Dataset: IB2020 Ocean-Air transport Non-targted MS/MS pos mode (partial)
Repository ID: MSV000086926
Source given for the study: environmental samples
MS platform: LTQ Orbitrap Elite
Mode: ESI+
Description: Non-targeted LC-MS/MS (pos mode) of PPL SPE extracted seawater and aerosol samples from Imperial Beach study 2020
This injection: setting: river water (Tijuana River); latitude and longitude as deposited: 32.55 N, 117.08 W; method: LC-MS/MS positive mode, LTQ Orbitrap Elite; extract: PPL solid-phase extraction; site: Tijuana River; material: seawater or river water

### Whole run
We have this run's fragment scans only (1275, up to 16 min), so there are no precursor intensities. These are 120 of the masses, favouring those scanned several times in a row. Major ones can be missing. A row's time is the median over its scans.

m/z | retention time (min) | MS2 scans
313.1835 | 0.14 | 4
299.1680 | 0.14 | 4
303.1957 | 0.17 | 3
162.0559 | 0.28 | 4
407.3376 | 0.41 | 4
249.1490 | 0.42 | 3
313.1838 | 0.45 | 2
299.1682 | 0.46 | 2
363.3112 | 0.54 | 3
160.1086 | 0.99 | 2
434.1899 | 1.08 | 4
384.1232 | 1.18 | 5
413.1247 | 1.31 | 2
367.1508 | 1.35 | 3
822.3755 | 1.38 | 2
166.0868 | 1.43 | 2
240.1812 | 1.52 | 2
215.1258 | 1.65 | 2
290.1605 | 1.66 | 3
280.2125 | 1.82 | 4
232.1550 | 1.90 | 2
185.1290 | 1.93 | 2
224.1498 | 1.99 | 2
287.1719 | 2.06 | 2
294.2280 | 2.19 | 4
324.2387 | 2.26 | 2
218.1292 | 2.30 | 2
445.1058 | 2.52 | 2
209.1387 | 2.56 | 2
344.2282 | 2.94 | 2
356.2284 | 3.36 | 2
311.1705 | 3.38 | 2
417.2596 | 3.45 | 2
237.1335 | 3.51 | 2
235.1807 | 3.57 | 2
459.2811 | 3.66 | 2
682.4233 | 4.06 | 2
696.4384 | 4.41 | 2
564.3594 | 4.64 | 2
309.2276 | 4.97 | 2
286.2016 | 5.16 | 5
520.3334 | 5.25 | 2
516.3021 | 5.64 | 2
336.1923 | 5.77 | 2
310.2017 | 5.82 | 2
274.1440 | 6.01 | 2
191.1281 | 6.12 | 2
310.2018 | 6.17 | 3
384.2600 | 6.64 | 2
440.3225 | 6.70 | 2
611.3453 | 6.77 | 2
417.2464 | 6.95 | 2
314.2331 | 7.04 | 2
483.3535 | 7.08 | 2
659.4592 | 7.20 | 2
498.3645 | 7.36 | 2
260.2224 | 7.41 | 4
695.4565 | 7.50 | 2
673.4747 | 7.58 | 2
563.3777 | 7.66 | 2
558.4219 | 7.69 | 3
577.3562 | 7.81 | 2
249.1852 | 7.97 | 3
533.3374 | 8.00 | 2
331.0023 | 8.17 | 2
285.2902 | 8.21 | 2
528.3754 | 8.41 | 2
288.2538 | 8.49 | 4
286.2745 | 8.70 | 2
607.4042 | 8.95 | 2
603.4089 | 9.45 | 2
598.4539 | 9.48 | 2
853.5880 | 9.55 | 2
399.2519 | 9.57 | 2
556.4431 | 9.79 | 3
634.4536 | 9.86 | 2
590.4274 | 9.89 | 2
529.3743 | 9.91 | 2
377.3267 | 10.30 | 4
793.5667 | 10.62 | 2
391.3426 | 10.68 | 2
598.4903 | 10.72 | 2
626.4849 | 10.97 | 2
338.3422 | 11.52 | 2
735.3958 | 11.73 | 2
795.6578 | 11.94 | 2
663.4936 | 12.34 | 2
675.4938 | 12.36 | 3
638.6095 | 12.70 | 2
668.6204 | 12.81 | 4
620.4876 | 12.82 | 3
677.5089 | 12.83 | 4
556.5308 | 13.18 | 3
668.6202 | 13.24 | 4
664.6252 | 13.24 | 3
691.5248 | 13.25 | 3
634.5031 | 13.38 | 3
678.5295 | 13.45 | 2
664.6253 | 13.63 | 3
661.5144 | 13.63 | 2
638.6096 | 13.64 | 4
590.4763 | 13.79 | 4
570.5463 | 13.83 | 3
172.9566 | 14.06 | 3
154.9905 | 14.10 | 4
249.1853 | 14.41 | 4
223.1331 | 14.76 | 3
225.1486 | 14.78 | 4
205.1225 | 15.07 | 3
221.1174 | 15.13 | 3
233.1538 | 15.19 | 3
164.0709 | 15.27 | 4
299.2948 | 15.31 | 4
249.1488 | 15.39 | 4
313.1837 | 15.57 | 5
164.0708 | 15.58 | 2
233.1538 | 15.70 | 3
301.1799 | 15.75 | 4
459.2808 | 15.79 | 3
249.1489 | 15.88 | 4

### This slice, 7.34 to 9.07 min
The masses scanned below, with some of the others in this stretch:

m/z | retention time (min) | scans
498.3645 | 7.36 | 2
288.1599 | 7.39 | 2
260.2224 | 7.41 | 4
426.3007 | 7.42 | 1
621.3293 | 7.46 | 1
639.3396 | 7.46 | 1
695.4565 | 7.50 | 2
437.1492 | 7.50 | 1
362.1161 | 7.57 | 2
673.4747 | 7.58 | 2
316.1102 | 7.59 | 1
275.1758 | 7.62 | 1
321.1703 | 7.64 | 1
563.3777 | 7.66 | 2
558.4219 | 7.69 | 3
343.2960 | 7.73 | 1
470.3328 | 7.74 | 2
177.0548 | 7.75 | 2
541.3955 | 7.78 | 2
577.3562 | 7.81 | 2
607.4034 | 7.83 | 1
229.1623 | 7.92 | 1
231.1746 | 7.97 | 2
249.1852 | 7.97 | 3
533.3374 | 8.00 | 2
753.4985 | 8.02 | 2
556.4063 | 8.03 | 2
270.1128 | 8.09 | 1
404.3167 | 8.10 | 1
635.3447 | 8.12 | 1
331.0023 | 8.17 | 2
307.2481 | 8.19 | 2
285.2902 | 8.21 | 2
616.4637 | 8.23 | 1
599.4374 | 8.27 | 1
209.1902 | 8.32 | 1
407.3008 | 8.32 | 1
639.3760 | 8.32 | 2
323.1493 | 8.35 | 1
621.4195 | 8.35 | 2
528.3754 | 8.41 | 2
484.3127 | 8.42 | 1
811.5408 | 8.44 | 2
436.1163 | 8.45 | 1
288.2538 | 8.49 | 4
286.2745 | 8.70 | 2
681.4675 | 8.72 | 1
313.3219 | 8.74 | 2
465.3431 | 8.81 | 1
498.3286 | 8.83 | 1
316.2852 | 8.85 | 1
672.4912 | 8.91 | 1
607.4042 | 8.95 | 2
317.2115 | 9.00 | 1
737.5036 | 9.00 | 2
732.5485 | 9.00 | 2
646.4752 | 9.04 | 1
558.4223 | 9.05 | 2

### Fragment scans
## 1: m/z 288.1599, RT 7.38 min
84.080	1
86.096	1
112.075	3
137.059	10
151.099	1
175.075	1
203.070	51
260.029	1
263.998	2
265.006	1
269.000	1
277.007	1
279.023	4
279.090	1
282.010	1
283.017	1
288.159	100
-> Fragment formulas: 203.070 C12H11O3+, 137.059 C8H9O2+. The ion is C17H22NO3+.

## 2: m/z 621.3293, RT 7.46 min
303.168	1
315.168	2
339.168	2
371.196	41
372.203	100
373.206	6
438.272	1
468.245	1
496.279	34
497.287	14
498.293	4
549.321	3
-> Candidate ion formulas, none certain: C34H45N4O7+, score 0.09. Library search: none.

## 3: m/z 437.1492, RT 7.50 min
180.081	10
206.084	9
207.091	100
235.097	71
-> Fragment formulas: 235.097 C14H11N4+, 207.091 C14H11N2+. Losartan carboxylic acid, CCCCc1nc(Cl)c(C(=O)O)n1Cc1ccc(-c2ccccc2-c2nn[nH]n2)cc1; C22H21ClN6O2, [M+H]+. No standard was run. Class: Benzene and substituted derivatives.
Possible structures for C22H21ClN6O2 [M+H]+ (probability): Losartan carboxylic acid, CCCCc1nc(Cl)c(C(=O)O)n1Cc1ccc(-c2ccccc2-c2nn[nH]n2)cc1, p=0.94 | other, p=0.06

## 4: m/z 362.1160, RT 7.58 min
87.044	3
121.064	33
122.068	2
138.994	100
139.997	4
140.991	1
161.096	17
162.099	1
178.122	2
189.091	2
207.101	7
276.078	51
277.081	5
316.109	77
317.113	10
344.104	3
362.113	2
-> The precursor loses CH2O2 (formic acid (or H2O + CO)) to 316.109. Putatively bezafibrate (C19H20ClNO4, [M+H]+): CC(C)(Oc1ccc(CCNC(=O)c2ccc(Cl)cc2)cc1)C(=O)O. Compound class: Benzene and substituted derivatives.

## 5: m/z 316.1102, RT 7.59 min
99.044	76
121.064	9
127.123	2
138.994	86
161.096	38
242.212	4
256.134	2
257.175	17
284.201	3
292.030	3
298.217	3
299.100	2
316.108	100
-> Fragments: 138.994 C7H4ClO+, 99.044 C5H7O2+. Best ion formula, uncertain: C18H19ClNO2+.

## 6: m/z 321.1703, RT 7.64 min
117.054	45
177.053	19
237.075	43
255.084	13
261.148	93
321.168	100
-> Neutral losses: C2H4O2 to 261.148. Assigned product ions: 261.148 C16H21O3+, 117.054 C5H9O3+. C18H25O5+; most likely C18H24O5 as [M+H]+. No structure assigned.

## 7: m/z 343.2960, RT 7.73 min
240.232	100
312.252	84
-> Assigned product ions: 312.252 C18H34NO3+, 240.232 C15H30NO+. The ion is C19H39N2O3+.

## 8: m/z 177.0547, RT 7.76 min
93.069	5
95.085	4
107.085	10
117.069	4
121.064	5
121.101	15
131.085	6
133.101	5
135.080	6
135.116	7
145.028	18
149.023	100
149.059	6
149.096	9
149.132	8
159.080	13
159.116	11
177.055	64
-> Fragment formulas: 149.023 C8H5O3+, 145.028 C9H5O2+. The ion is C10H9O3+.
Possible structures for C10H10O4 [M+H-H2O]+ (probability): Monoethyl phthalate, CCOC(=O)c1ccccc1C(=O)O, p=0.19 | other, p=0.81

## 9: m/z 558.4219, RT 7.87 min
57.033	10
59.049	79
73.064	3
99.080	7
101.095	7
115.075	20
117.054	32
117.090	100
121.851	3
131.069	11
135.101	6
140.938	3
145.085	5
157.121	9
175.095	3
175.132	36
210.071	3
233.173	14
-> Assigned ions: 233.173 C12H25O4+, 175.132 C9H19O3+, 117.090 C6H13O2+, 117.054 C5H9O3+, 115.075 C6H11O2+, 59.049 C3H7O+. PPG (9), CC(O)COC(C)COC(C)COC(C)COC(C)COC(C)COC(C)COC(C)COC(C)CO; C27H56O10, [M+NH4]+. No standard was run. Class: Organooxygen compounds.
Possible structures for C27H56O10 [M+NH4]+ (probability): PPG (9), CC(O)COC(C)COC(C)COC(C)COC(C)COC(C)COC(C)COC(C)COC(C)CO, p=0.91 | other, p=0.09

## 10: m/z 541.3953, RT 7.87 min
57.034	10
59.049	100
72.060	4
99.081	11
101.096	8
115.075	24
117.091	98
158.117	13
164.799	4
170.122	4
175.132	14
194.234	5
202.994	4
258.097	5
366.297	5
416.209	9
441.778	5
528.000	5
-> Fragment formulas: 175.132 C9H19O3+, 117.091 C6H13O2+, 115.075 C6H11O2+, 99.081 C6H11O+, 59.049 C3H7O+, 57.034 C3H5O+. PPG (9), CC(O)COC(C)COC(C)COC(C)COC(C)COC(C)COC(C)COC(C)COC(C)CO; C27H56O10, [M+H]+. No standard was run. Class: Organooxygen compounds.
Possible structures for C27H56O10 [M+H]+ (probability): PPG (9), CC(O)COC(C)COC(C)COC(C)COC(C)COC(C)COC(C)COC(C)COC(C)CO, p=0.91 | other, p=0.09

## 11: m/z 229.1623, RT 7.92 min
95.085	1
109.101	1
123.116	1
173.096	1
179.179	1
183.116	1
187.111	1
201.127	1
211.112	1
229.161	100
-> Best ion formula, uncertain: C13H25OS+. The call may need more than this one scan.

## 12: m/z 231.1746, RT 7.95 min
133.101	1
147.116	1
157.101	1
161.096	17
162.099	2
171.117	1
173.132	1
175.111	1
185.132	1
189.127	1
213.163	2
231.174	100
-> Fragments: 213.163 C16H21+, 189.127 C13H17O+, 185.132 C14H17+, 175.111 C12H15O+, 161.096 C11H13O+, 147.116 C11H15+. The ion is C16H23O+.

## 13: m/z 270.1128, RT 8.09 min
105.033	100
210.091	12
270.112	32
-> Fragment formulas: 210.091 C14H12NO+, 105.033 C7H5O+. The ion is C16H16NO3+.

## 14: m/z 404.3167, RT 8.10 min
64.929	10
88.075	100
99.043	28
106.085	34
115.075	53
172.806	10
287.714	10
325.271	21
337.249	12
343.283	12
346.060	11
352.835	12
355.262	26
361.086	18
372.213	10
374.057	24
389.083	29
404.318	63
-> Assigned ions: 115.075 C6H11O2+, 88.075 C4H10NO+. The ion is C25H42NO3+.

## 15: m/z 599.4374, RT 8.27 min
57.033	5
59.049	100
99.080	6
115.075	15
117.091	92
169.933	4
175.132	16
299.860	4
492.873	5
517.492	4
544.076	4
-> Fragment formulas: 175.132 C9H19O3+, 117.091 C6H13O2+, 59.049 C3H7O+. C30H62O11, seen as [M+H]+. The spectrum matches PPG (10), CC(O)COC(C)COC(C)COC(C)COC(C)COC(C)COC(C)COC(C)COC(C)COC(C)CO (MSI level 2). Class: Organic oxygen compounds > Organooxygen compounds.

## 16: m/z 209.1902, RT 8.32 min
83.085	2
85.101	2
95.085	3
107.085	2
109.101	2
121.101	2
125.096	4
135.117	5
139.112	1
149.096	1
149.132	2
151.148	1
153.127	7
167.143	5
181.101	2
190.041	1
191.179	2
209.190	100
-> Fragments: 167.143 C11H19O+, 153.127 C10H17O+, 135.117 C10H15+. The ion is C14H25O+. Class: Organooxygen compounds.

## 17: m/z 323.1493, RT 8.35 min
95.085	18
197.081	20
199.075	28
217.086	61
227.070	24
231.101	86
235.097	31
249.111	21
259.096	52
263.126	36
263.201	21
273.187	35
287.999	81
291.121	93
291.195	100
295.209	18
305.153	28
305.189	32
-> Neutral losses: CH4O to 291.121, C2H4O2 to 263.126. Fragment formulas: 291.121 C16H19O5+, 231.101 C14H15O3+, 217.086 C13H13O3+. Best ion formula, uncertain: C17H23O6+.

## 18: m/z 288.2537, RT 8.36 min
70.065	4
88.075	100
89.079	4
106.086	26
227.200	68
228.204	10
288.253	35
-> Fragment formulas: 227.200 C14H27O2+, 106.086 C4H12NO2+, 88.075 C4H10NO+, 70.065 C4H8N+. [M+H]+ of C16H33NO3: Lauryl diethanolamide, CCCCCCCCCCCC(=O)N(CCO)CCO, or an isomer much like it. Class: Fatty Acyls.
Possible structures for C16H33NO3 [M+H]+ (probability): Lauryl diethanolamide, CCCCCCCCCCCC(=O)N(CCO)CCO, p=0.15 | other, p=0.85

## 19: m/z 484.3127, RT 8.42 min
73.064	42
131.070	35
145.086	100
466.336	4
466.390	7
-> Assigned product ions: 145.086 C7H13O3+, 131.070 C6H11O3+, 73.064 C4H9O+. C22H46NO10+; most likely C22H42O10 as [M+NH4]+. No structure assigned.

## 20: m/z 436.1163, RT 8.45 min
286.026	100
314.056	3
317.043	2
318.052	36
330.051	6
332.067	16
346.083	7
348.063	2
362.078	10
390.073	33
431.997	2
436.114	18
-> Peaks explained: 390.073 C19H17ClNO6+, 362.078 C18H17ClNO5+, 346.083 C18H17ClNO4+, 332.067 C17H15ClNO4+, 318.052 C16H13ClNO4+, 286.026 C15H9ClNO3+. C21H23ClNO7+; most likely C21H22ClNO7 as [M+H]+. No structure assigned. Class: Benzene and substituted derivatives.
Possible structures for C21H22ClNO7 [M+H]+ (probability): CCOC(=O)c1c(COCC(=O)OC)nc(C)c(C(=O)OC)c1-c1ccccc1Cl (in silico), p=0.19 | CCOC(=O)c1c(C)nc(COCC(=O)O)c(C(=O)OCC)c1-c1ccccc1Cl (in silico), p=0.03 | other, p=0.78

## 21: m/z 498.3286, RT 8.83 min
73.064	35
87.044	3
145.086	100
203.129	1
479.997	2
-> Fragment formulas: 145.086 C7H13O3+, 73.064 C4H9O+. C23H48NO10+; most likely C23H44O10 as [M+NH4]+. No structure assigned. Class: Carboxylic acids and derivatives.

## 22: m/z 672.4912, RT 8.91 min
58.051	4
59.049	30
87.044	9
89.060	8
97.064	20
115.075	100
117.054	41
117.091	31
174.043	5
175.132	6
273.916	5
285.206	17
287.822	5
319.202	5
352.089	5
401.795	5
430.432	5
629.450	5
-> Fragments: 117.091 C6H13O2+, 117.054 C5H9O3+, 115.075 C6H11O2+, 59.049 C3H7O+. C33H70NO12+; most likely C33H66O12 as [M+NH4]+. No structure assigned. Class: Organooxygen compounds.
Possible structures (probability): CC(O)COC(C)COC(C)COC(C)COC(C)COC(C)COC(C)COC(C)COC(C)COC(C)COCC1CO1 as [M+NH4]+ (in silico), p=0.15 | CC(O)COC(C)COC(C)COCCN(CCOCC(C)OCC(C)OCC(C)O)CCOC(C)COC(C)COC(C)CO as [M+H]+, p=0.13 | other, p=0.72

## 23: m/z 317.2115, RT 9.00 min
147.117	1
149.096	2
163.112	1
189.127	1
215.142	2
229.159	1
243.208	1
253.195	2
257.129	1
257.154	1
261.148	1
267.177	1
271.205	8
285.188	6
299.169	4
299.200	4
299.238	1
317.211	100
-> Peaks explained: 299.200 C20H27O2+, 271.205 C19H27O+. The ion is C20H29O3+.
Possible structures (probability): CC(C)C1(O)C=C2C(=O)CC3C(C)(C(=O)O)CCCC3(C)C2CC1 as [M+H-H2O]+, p=0.07 | C=CC1(C)C=C2C(=O)CC3C(C)(C(=O)O)CCCC3(C)C2CC1 as [M+H]+, p=0.06 | other, p=0.87

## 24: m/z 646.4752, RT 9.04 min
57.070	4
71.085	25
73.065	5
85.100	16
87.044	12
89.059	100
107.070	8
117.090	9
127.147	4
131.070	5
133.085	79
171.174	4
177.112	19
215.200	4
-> Assigned ions: 177.112 C8H17O4+, 133.085 C6H13O3+, 89.059 C4H9O2+, 87.044 C4H7O2+, 85.100 C6H13+, 71.085 C5H11+. C31H68NO12+; most likely C31H64O12 as [M+NH4]+. No structure assigned. Class: Organooxygen compounds.
Possible structures for C31H64O12 [M+NH4]+ (probability): CCCCCCCCCOCCOCCOCCOCCOCCOCCOCCOCCOCCOCCOCCO, p=0.45 | other, p=0.55

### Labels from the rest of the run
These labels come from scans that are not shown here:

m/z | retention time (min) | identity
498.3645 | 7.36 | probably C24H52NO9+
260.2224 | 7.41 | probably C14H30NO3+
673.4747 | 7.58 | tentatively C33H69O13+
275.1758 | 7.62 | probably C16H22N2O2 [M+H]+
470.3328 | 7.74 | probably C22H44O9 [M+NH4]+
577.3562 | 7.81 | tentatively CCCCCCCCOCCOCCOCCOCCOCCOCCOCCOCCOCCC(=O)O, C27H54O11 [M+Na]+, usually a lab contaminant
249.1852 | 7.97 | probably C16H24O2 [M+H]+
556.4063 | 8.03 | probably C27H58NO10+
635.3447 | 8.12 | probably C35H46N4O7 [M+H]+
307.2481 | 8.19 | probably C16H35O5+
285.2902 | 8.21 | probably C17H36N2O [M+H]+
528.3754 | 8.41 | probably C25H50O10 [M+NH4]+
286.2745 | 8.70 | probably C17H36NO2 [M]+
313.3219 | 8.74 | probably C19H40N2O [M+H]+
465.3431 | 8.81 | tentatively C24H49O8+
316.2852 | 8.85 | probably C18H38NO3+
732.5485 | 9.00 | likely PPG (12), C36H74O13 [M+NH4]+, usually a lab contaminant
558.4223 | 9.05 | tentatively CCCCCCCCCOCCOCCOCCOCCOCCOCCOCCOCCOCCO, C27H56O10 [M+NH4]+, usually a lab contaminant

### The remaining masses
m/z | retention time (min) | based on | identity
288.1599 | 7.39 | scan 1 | C17H22NO3+
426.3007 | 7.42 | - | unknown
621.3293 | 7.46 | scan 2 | unknown
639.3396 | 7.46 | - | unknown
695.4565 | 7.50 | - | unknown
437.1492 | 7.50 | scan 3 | Losartan carboxylic acid, C22H21ClN6O2 [M+H]+
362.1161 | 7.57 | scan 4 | putatively bezafibrate, C19H20ClNO4 [M+H]+
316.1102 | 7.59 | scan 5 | tentatively C18H19ClNO2+
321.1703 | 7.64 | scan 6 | probably C18H24O5 [M+H]+
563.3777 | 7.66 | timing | probably [M+Na]+ of the molecule that gives 558.4219 (PPG (9)), usually a lab contaminant
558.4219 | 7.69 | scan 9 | PPG (9), C27H56O10 [M+NH4]+, usually a lab contaminant
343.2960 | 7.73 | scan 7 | C19H39N2O3+
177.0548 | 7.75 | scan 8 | C10H9O3+
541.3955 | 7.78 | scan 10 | PPG (9), C27H56O10 [M+H]+, usually a lab contaminant
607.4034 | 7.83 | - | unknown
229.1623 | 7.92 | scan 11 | tentatively C13H25OS+
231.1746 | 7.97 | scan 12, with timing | probably [M+H-H2O]+ of the molecule that gives 249.1852 (C16H24O2)
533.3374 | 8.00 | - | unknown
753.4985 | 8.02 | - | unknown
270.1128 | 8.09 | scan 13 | C16H16NO3+
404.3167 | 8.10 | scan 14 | C25H42NO3+
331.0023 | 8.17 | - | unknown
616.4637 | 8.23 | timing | probably [M+NH4]+ of the molecule that gives 599.4374 (putatively PPG (10)), usually a lab contaminant
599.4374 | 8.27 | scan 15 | putatively PPG (10), C30H62O11 [M+H]+, usually a lab contaminant
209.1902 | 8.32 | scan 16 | C14H25O+
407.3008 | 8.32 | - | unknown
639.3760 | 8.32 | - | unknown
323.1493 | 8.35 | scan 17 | tentatively C17H23O6+
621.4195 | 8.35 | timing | probably [M+Na]+ of the molecule that gives 599.4374 (putatively PPG (10)), usually a lab contaminant
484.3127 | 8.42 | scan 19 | probably C22H42O10 [M+NH4]+
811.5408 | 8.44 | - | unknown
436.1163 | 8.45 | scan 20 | probably C21H22ClNO7 [M+H]+
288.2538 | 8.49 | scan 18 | Lauryl diethanolamide or an isomer, C16H33NO3 [M+H]+, usually a lab contaminant
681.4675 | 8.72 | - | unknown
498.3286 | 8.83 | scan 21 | probably C23H44O10 [M+NH4]+
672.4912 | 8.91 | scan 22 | probably C33H66O12 [M+NH4]+
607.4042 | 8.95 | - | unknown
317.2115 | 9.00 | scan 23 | C20H29O3+
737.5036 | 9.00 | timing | probably [M+Na]+ of the molecule that gives 732.5485 (likely PPG (12)), usually a lab contaminant
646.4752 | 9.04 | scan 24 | probably C31H64O12 [M+NH4]+

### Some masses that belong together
- At 7.69 min, 2 masses probably come from one molecule, PPG (9) (C27H56O10), usually a lab contaminant: 558.4219 [M+NH4]+ and 563.3777 [M+Na]+.
- At 7.97 min, 2 masses probably come from one molecule, C16H24O2: 249.1852 [M+H]+ and 231.1746 [M+H-H2O]+.
- At 8.27 min, 3 masses probably come from one molecule, putatively PPG (10) (C30H62O11), usually a lab contaminant: 599.4374 [M+H]+, 621.4195 [M+Na]+ and 616.4637 [M+NH4]+.
- At 9.00 min, 2 masses probably come from one molecule, likely PPG (12) (C36H74O13), usually a lab contaminant: 732.5485 [M+NH4]+ and 737.5036 [M+Na]+.